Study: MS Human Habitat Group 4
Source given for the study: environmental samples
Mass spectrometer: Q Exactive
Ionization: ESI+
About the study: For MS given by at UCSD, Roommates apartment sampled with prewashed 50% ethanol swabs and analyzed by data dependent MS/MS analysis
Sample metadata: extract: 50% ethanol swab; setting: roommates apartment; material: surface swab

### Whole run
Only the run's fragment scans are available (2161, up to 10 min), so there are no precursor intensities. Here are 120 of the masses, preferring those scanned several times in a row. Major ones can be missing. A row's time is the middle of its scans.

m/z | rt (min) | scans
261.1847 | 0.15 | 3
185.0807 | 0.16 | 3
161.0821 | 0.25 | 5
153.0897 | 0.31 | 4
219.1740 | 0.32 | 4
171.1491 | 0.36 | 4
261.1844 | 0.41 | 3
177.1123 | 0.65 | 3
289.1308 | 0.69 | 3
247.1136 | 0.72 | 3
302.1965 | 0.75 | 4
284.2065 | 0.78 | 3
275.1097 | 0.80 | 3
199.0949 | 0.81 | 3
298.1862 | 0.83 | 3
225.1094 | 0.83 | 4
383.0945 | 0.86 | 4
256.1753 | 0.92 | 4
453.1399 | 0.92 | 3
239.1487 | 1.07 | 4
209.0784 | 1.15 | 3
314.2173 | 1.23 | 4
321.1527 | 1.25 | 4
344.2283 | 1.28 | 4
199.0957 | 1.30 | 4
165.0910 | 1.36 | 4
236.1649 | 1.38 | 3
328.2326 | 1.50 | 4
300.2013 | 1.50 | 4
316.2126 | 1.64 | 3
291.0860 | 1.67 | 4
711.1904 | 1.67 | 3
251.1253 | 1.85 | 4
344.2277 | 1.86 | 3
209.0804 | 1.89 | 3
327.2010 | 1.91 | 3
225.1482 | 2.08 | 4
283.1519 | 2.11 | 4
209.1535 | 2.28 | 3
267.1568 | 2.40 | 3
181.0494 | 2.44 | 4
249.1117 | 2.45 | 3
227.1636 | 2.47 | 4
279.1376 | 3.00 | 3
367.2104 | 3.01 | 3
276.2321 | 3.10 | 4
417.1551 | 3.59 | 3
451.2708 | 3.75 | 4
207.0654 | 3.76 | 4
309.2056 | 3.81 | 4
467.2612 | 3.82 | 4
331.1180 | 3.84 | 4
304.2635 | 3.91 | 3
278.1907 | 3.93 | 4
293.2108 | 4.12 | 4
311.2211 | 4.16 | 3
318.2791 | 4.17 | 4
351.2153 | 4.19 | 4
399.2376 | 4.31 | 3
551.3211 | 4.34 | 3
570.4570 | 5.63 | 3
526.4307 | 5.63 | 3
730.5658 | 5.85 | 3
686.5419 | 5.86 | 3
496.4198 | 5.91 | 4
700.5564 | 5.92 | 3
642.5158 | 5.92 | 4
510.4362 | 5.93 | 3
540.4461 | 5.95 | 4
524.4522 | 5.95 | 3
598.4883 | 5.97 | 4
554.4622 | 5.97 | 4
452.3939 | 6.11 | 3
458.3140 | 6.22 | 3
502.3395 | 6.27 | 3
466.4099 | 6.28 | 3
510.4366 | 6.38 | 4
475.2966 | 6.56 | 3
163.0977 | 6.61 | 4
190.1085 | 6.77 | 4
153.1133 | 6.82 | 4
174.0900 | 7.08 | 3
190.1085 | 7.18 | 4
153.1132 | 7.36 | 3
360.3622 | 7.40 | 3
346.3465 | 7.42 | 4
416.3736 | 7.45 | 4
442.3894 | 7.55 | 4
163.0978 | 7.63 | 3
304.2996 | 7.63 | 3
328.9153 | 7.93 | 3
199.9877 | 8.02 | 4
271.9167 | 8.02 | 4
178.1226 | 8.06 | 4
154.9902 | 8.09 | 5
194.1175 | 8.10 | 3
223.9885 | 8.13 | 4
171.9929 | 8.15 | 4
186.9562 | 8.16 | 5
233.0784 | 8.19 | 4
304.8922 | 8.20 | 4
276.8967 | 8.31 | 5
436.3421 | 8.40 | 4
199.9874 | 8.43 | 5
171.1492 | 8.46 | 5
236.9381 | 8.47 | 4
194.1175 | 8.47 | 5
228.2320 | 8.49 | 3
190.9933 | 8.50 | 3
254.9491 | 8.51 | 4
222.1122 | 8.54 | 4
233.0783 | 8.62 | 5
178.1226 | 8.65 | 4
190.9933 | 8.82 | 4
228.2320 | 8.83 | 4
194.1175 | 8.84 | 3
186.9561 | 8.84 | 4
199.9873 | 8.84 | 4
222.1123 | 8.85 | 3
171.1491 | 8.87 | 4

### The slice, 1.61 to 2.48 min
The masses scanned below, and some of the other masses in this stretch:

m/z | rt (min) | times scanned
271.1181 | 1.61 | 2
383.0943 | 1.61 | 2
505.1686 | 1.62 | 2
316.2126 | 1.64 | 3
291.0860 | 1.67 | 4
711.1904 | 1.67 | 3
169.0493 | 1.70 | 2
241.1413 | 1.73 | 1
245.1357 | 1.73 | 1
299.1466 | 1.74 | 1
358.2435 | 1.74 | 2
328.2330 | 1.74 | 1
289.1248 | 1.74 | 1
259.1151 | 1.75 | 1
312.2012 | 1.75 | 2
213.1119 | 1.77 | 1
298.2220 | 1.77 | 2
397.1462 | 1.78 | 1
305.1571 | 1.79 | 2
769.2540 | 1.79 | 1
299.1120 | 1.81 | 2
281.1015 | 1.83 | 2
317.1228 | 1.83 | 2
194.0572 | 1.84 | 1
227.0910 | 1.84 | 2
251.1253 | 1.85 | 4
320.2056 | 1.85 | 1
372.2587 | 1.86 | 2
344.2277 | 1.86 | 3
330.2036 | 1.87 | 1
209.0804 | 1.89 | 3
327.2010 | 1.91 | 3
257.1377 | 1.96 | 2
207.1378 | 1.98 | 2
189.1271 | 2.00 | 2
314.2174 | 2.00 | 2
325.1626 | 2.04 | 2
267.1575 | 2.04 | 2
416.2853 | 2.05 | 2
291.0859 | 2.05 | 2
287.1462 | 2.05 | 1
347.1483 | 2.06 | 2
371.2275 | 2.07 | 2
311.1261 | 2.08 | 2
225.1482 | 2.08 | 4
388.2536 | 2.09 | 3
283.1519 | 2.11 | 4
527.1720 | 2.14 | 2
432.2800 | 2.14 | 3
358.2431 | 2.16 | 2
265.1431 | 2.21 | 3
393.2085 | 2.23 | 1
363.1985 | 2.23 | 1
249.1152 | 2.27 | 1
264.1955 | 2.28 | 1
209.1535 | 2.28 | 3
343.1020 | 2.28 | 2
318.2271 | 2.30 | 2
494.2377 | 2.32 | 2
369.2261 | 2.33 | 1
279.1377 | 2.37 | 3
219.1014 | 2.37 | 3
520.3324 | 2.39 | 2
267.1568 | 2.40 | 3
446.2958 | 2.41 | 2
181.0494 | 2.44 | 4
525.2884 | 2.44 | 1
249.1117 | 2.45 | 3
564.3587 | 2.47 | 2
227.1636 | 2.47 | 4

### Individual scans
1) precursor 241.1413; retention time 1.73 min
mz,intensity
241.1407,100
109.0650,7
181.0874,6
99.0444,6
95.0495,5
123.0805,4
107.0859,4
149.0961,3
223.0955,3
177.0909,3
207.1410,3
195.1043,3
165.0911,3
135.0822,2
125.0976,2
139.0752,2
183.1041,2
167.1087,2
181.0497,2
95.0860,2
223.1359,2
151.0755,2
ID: Best ion formula, uncertain: C11H22NaO4+. This scan alone may not settle the call.

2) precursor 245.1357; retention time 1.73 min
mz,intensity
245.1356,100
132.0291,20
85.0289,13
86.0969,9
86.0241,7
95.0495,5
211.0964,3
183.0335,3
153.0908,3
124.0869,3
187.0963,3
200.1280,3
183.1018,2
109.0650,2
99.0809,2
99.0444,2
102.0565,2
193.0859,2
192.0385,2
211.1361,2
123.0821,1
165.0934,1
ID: By mass alone: 124.0869 C6H10N3+. No confident formula. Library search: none.

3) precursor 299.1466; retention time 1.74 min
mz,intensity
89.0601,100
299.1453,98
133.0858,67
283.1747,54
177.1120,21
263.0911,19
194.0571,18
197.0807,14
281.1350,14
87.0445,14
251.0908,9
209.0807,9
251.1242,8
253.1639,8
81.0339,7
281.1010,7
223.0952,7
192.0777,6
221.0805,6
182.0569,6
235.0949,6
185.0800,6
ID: By mass alone: 89.0601 C4H9O2+, 87.0445 C4H7O2+, 81.0339 C5H5O+. Possible markers: 89.0601 (polyethylene glycol unit). No confident formula. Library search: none.

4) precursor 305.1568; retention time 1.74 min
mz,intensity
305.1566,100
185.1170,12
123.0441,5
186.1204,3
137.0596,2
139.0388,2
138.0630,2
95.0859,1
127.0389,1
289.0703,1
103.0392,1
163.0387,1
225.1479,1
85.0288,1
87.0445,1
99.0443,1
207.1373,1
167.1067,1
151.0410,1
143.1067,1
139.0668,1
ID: [M+Na]+ of C12H26O7; best candidate, uncertain: Hexaethylene glycol, OCCOCCOCCOCCOCCOCCO. Another ion of the same compound would help confirm this.
Peaks: 85.0288 C4H5O2+; 87.0445 C4H7O2+; 95.0859 C7H11+; 99.0443 C5H7O2+; 103.0392 C4H7O3+; 123.0441 C7H7O2+; 127.0389 C6H7O3+; 137.0596 C8H9O2+; 139.0388 C7H7O3+; 143.1067 C8H15O2+; 167.1067 C10H15O2+; 185.1170 C10H17O3+; 305.1566 C12H26NaO7+ (precursor)

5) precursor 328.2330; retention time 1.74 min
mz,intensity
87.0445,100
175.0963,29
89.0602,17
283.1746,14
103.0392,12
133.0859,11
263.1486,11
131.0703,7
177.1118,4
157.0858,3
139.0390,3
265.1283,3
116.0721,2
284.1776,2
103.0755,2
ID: Ion C14H34NO7+, likely [M+NH4]+ of C14H30O7; structure open. Class: Organooxygen compounds.
Peaks: 87.0445 C4H7O2+; 89.0602 C4H9O2+; 103.0392 C4H7O3+; 131.0703 C6H11O3+; 175.0963 C8H15O4+; 283.1746 C12H27O7+ (loss of C2H7N)

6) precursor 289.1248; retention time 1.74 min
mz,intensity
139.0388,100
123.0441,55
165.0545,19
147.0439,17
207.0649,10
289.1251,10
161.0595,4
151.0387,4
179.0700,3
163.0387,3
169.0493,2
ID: By mass alone: 123.0441 C7H7O2+. Ranked ion formulas (unconfirmed): C11H22NaO7+ 0.23. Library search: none.

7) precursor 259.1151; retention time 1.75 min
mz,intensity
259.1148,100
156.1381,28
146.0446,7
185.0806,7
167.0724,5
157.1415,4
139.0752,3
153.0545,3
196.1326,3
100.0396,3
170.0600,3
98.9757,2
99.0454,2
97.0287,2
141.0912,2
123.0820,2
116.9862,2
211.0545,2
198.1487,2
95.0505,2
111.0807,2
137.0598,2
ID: By mass alone: 100.0396 C4H6NO2+. No confident formula. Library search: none.

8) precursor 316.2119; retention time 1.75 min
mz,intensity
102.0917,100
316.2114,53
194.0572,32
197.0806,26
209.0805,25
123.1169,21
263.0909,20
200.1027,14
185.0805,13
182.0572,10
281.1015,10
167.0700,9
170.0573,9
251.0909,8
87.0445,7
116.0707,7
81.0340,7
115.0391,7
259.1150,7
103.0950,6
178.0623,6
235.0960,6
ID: Ion C16H30NO5+, likely [M+H]+ of C16H29NO5; structure open. This scan alone may not settle the call.
Peaks: 81.0340 C5H5O+; 87.0445 C4H7O2+; 102.0917 C5H12NO+; 115.0391 C5H7O3+; 116.0707 C5H10NO2+; 123.1169 C9H15+; 167.0700 C9H11O3+; 185.0805 C9H13O4+; 316.2114 C16H30NO5+ (precursor)
Candidates for C16H29NO5 [M+H]+, with the chance of each: COC(=O)CCC(=O)OCCN1C(C)(C)CC(O)CC1(C)C 0.40; C=C(CC(=O)OC)OOCCN1C(C)(C)CC(O)CC1(C)C 0.05; COC(=O)CCC(=O)OCCN1C(C)(C)CCC(O)C1(C)C 0.03; none of these 0.52

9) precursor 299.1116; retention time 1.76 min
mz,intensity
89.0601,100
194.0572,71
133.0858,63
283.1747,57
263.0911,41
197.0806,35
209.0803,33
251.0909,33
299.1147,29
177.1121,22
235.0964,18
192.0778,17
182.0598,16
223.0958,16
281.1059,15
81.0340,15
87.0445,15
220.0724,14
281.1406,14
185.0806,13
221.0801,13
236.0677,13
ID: Ion C14H19O7+, likely [M+H]+ of C14H18O7; structure open.
Peaks: 81.0340 C5H5O+; 87.0445 C4H7O2+; 89.0601 C4H9O2+; 185.0806 C9H13O4+; 192.0778 C11H12O3+•; 194.0572 C10H10O4+•; 197.0806 C10H13O4+; 209.0803 C11H13O4+ (loss of C3H6O3); 220.0724 C12H12O4+•; 223.0958 C12H15O4+ (loss of C2H4O3); 235.0964 C13H15O4+ (loss of CH2O2 + H2O); 236.0677 C12H12O5+•; 251.0909 C13H15O5+ (loss of CH4O2); 263.0911 C14H15O5+ (loss of 2 H2O); 299.1147 C14H19O7+ (precursor)

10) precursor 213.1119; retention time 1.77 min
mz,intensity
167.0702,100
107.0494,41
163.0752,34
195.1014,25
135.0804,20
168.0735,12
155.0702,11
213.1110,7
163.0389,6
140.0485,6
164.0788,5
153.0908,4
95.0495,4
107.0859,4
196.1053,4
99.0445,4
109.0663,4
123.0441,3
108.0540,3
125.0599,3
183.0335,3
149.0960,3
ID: [M+H]+ of C11H16O4; best candidate, uncertain: 4-(3-hydroxypropyl)-2,6-dimethoxyphenol, COc1cc(CCCO)cc(OC)c1O. Class: Phenols.
Peaks: 95.0495 C6H7O+; 107.0494 C7H7O+; 135.0804 C9H11O+ (loss of C2H6O3); 153.0908 C9H13O2+ (loss of C2H4O2); 155.0702 C8H11O3+ (loss of C3H6O); 163.0752 C10H11O2+; 167.0702 C9H11O3+ (loss of C2H6O); 195.1014 C11H15O3+ (loss of H2O); 213.1110 C11H17O4+ (precursor)
Candidates for C11H16O4 [M+H]+, with the chance of each: 4-(3-hydroxypropyl)-2,6-dimethoxyphenol, COc1cc(CCCO)cc(OC)c1O 0.66; none of these 0.34

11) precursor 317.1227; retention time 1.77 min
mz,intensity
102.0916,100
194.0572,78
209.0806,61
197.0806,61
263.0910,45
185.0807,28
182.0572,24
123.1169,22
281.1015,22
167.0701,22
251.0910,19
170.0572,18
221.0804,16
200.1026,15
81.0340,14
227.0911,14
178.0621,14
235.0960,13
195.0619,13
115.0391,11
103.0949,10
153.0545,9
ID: Ion C14H21O8+, likely [M+H]+ of C14H20O8; structure open.
Peaks: 81.0340 C5H5O+; 115.0391 C5H7O3+; 123.1169 C9H15+; 153.0545 C8H9O3+; 167.0701 C9H11O3+; 170.0572 C8H10O4+•; 178.0621 C10H10O3+•; 182.0572 C9H10O4+•; 185.0807 C9H13O4+; 194.0572 C10H10O4+•; 197.0806 C10H13O4+; 209.0806 C11H13O4+; 221.0804 C12H13O4+; 227.0911 C11H15O5+ (loss of C3H6O3); 235.0960 C13H15O4+; 251.0910 C13H15O5+; 263.0910 C14H15O5+ (loss of 3 H2O); 281.1015 C14H17O6+ (loss of 2 H2O)

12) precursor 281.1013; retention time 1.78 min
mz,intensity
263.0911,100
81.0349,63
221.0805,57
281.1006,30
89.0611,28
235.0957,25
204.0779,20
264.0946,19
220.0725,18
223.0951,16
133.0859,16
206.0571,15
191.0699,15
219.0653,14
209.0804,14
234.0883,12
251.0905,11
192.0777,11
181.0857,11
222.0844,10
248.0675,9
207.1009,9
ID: Comes out with scan 9, and the two masses fit one molecule, C14H18O7, as [M+H]+ there and [M+H-H2O]+ here. That would make the ion C14H17O6+.
Peaks: 181.0857 C10H13O3+; 191.0699 C11H11O3+ (loss of C3H6O3); 192.0777 C11H12O3+•; 204.0779 C12H12O3+•; 206.0571 C11H10O4+•; 207.1009 C12H15O3+ (loss of C2H2O3); 209.0804 C11H13O4+ (loss of C3H4O2); 219.0653 C12H11O4+ (loss of C2H6O2); 220.0725 C12H12O4+•; 221.0805 C12H13O4+ (loss of C2H4O2); 234.0883 C13H14O4+•; 263.0911 C14H15O5+ (loss of H2O); 281.1006 C14H17O6+ (precursor)

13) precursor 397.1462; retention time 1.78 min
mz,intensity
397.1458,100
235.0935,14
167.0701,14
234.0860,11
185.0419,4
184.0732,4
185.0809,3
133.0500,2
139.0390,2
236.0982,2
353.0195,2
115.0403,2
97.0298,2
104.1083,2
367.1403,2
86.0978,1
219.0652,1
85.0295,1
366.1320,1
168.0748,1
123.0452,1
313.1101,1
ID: Ion C17H26NaO9+, likely [M+Na]+ of C17H26O9; structure open.
Peaks: 85.0295 C4H5O2+; 123.0452 C7H7O2+; 133.0500 C5H9O4+; 139.0390 C7H7O3+; 167.0701 C9H11O3+; 185.0419 C6H10NaO5+; 185.0809 C9H13O4+; 234.0860 C11H15NaO4+•; 235.0935 C11H16NaO4+; 397.1458 C17H26NaO9+ (precursor)
Candidates for C17H26O9 [M+Na]+, with the chance of each: Dihydrosyringin, COc1cc(CCCO)cc(OC)c1OC1OC(CO)C(O)C(O)C1O 0.25; none of these 0.75

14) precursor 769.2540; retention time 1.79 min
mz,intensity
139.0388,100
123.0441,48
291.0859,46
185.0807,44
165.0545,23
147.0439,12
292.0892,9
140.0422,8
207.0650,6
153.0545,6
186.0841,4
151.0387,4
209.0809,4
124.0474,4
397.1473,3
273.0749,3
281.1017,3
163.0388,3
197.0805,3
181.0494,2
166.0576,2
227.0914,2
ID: Best ion formula, uncertain: C35H45O19+.
Peaks: 123.0441 C7H7O2+; 139.0388 C7H7O3+; 147.0439 C9H7O2+; 153.0545 C8H9O3+; 165.0545 C9H9O3+; 185.0807 C9H13O4+; 207.0650 C11H11O4+; 291.0859 C15H15O6+

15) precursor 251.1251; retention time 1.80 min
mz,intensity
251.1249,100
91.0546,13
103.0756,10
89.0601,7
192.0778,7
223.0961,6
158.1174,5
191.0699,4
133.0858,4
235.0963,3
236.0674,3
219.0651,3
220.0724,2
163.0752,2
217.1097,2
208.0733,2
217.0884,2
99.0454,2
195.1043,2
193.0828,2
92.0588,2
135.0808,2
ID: Best ion formula, uncertain: C12H20NaO4+.

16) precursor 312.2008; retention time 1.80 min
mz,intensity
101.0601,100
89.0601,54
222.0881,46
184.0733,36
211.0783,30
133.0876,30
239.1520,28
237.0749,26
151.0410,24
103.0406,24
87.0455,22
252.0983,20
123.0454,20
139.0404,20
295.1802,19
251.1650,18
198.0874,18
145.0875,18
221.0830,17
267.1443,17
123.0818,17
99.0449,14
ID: Mass differences fit C2H7N to 267.1443. By mass alone: 101.0601 C5H9O2+, 89.0601 C4H9O2+. Possible markers: 89.0601 (polyethylene glycol unit). No confident formula. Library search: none.

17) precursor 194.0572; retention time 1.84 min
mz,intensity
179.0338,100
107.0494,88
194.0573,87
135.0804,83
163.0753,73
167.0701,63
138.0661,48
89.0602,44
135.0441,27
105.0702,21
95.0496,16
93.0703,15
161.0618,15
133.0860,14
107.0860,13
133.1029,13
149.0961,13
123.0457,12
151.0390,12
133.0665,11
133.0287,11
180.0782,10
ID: By mass alone: 138.0661 C6H8N3O+, 95.0496 C6H7O+, 89.0602 C4H9O2+. Possible markers: 89.0602 (polyethylene glycol unit). No confident formula. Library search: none.

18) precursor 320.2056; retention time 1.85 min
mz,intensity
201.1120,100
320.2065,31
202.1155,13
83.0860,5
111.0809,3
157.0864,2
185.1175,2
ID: Ranked ion formulas (unconfirmed): C15H30NO6+ 0.49. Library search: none.

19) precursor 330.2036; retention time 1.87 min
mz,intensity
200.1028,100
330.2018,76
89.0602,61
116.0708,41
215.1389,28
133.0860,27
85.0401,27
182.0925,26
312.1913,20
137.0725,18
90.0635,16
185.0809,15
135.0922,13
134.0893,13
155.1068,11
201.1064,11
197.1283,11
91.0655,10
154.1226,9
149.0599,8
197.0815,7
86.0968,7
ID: By mass alone: 155.1068 C9H15O2+, 154.1226 C9H16NO+, 135.0922 C8H11N2+, 116.0708 C5H10NO2+, 89.0602 C4H9O2+, 86.0968 C5H12N+, 85.0401 C3H5N2O+. Possible markers: 89.0602 (polyethylene glycol unit). No confident formula. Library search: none.

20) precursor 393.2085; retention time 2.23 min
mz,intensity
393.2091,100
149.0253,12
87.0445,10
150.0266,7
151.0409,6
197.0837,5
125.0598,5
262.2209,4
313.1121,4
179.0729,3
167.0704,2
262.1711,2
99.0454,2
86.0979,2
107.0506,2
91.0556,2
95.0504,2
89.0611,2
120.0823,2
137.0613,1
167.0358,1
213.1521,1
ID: By mass alone: 125.0598 C7H9O2+, 87.0445 C4H7O2+. No confident formula. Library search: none.

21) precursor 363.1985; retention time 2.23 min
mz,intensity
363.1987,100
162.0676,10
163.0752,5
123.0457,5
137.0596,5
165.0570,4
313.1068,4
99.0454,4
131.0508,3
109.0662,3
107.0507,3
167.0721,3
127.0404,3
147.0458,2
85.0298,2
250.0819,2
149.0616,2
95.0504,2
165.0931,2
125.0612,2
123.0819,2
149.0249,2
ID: No confident formula. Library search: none.

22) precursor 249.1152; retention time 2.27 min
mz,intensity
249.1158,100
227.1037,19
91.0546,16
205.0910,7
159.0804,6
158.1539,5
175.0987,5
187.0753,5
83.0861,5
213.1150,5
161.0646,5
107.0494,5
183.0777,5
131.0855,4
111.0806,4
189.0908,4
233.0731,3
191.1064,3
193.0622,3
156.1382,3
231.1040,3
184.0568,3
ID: By mass alone: 131.0855 C10H11+, 111.0806 C7H11O+, 91.0546 C7H7+, 83.0861 C6H11+. Possible markers: 91.0546 (benzyl or tropylium). No confident formula. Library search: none.

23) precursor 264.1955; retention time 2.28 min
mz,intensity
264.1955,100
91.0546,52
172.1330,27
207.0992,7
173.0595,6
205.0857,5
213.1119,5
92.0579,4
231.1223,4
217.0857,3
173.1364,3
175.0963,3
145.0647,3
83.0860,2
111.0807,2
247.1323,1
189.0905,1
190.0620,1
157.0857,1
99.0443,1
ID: Ion C16H26NO2+, likely [M]+ of C16H26NO2; structure open.
Peaks: 91.0546 C7H7+; 145.0647 C10H9O+; 172.1330 C9H18NO2+ (loss of C7H8); 264.1955 C16H26NO2+ (precursor)

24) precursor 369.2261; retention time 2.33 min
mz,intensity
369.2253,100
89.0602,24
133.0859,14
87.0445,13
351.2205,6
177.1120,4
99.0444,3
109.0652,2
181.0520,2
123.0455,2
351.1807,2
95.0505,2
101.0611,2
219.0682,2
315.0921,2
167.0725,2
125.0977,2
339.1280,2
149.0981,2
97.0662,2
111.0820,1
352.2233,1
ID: Ranked ion formulas (unconfirmed): C20H33O6+ 0.54. Under C20H33O6+: assigned product ions: 177.1120 C8H17O4+, 109.0652 C7H9O+, 99.0444 C5H7O2+, 89.0602 C4H9O2+, 87.0445 C4H7O2+. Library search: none.

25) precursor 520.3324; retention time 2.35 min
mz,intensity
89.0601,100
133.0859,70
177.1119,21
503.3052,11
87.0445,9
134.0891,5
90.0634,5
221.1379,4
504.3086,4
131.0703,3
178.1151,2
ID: [M+NH4]+ of undecaethylene glycol (C22H46O12); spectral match. OCCOCCOCCOCCOCCOCCOCCOCCOCCOCCOCCO.
Peaks: 87.0445 C4H7O2+; 89.0601 C4H9O2+ (piece *CCOCCO); 131.0703 C6H11O3+; 177.1119 C8H17O4+ (piece *CCOCCOCCOCCO); 221.1379 C10H21O5+ (piece *CCOCCOCCOCCOCCO); 503.3052 C22H47O12+ (loss of NH3)

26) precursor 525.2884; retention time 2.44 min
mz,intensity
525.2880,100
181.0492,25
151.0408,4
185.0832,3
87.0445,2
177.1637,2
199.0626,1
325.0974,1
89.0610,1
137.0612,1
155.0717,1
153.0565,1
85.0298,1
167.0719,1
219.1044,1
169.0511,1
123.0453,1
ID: Elutes with scan 25, and the two masses fit one molecule, C22H46O12, as [M+NH4]+ there and [M+Na]+ here. Likely undecaethylene glycol, OCCOCCOCCOCCOCCOCCOCCOCCOCCOCCOCCO (C22H46O12, [M+Na]+). Class: Organooxygen compounds. Another ion of the same compound would help confirm this.
Peaks: 87.0445 C4H7O2+; 177.1637 C13H21+; 181.0492 C9H9O4+; 525.2880 C22H46NaO12+ (precursor)

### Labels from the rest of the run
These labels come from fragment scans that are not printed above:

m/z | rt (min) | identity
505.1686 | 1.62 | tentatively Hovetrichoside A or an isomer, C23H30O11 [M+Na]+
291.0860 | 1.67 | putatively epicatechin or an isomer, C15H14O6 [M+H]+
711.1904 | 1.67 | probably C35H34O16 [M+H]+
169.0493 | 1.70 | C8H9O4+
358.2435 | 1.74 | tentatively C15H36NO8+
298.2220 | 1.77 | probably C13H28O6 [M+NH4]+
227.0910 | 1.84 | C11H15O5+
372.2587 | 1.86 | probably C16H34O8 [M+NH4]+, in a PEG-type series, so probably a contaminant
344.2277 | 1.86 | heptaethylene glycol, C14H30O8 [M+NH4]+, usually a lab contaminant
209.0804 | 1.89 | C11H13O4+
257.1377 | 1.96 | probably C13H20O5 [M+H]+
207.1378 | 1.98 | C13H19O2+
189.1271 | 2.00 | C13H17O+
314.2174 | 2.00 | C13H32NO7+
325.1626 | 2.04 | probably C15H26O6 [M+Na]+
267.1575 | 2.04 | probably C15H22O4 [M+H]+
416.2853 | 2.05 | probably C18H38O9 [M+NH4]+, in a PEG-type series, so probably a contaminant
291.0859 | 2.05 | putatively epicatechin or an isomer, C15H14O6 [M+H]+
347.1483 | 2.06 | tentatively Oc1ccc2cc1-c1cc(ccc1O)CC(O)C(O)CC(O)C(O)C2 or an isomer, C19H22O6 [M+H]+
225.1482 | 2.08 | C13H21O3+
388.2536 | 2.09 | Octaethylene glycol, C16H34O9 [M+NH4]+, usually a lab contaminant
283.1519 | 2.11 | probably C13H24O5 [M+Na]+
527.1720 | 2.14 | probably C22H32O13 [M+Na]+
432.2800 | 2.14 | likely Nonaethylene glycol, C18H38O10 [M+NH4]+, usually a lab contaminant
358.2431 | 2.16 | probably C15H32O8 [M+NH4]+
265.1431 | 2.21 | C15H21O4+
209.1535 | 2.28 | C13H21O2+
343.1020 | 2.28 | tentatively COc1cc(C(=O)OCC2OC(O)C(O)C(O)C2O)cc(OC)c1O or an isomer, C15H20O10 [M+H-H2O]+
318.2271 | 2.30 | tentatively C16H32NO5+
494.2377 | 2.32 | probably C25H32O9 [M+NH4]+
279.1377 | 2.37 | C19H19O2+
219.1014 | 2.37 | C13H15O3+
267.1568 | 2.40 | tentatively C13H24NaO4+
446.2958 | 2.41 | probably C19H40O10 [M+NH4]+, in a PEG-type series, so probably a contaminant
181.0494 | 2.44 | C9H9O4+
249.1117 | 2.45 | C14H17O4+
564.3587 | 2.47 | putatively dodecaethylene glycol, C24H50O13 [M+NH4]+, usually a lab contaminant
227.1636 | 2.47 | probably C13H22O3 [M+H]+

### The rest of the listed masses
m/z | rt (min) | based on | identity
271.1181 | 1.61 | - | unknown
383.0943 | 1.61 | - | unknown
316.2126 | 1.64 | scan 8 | probably C16H29NO5 [M+H]+
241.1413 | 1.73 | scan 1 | tentatively C11H22NaO4+
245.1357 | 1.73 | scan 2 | unknown
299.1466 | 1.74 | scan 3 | unknown
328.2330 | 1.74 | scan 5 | probably C14H30O7 [M+NH4]+, in a PEG-type series, so probably a contaminant
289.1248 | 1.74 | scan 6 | unknown
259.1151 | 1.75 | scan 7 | unknown
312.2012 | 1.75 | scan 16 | unknown
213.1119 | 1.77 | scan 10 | tentatively 4-(3-hydroxypropyl)-2,6-dimethoxyphenol, C11H16O4 [M+H]+
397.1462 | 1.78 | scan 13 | probably C17H26O9 [M+Na]+
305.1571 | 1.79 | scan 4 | tentatively Hexaethylene glycol, C12H26O7 [M+Na]+, usually a lab contaminant
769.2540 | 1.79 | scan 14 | tentatively C35H45O19+
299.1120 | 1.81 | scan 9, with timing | probably [M+H-H2O]+ of the molecule that gives 317.1228 (C14H20O8)
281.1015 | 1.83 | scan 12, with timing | probably [M+H-2H2O]+ of the molecule that gives 317.1228 (C14H20O8)
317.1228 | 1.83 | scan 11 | probably C14H20O8 [M+H]+
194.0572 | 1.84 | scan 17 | unknown
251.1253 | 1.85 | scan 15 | tentatively C12H20NaO4+
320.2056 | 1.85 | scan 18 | unknown
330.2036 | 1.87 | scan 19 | unknown
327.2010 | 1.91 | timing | probably [M+H]+ of the molecule that gives 344.2277 (heptaethylene glycol), usually a lab contaminant
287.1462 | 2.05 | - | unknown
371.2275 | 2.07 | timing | probably [M+H]+ of the molecule that gives 388.2536 (Octaethylene glycol), usually a lab contaminant
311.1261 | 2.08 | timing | probably [M+H-2H2O]+ of the molecule that gives 347.1483 (tentatively Oc1ccc2cc1-c1cc(ccc1O)CC(O)C(O)CC(O)C(O)C2 or an isomer)
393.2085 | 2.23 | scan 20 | unknown
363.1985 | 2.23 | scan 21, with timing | probably [M+Na]+ of the molecule that gives 358.2431 (C15H32O8)
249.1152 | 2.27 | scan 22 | unknown
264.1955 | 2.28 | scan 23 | probably C16H26NO2 [M]+
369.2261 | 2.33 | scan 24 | unknown
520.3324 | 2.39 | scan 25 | putatively undecaethylene glycol, C22H46O12 [M+NH4]+, usually a lab contaminant
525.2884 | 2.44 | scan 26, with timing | probably [M+Na]+ of the molecule that gives 520.3324 (putatively undecaethylene glycol), usually a lab contaminant

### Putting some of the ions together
- At 1.83 min, 3 masses probably come from one molecule, C14H20O8: 317.1228 [M+H]+, 299.1120 [M+H-H2O]+ and 281.1015 [M+H-2H2O]+.
- At 1.86 min, 2 masses probably come from one molecule, heptaethylene glycol (C14H30O8), usually a lab contaminant: 344.2277 [M+NH4]+ and 327.2010 [M+H]+.
- At 2.06 min, 2 masses probably come from one molecule, tentatively Oc1ccc2cc1-c1cc(ccc1O)CC(O)C(O)CC(O)C(O)C2 or an isomer (C19H22O6): 347.1483 [M+H]+ and 311.1261 [M+H-2H2O]+.
- At 2.09 min, 2 masses probably come from one molecule, Octaethylene glycol (C16H34O9), usually a lab contaminant: 388.2536 [M+NH4]+ and 371.2275 [M+H]+.
- At 2.16 min, 2 masses probably come from one molecule, C15H32O8: 358.2431 [M+NH4]+ and 363.1985 [M+Na]+.
- At 2.39 min, 2 masses probably come from one molecule, putatively undecaethylene glycol (C22H46O12), usually a lab contaminant: 520.3324 [M+NH4]+ and 525.2884 [M+Na]+.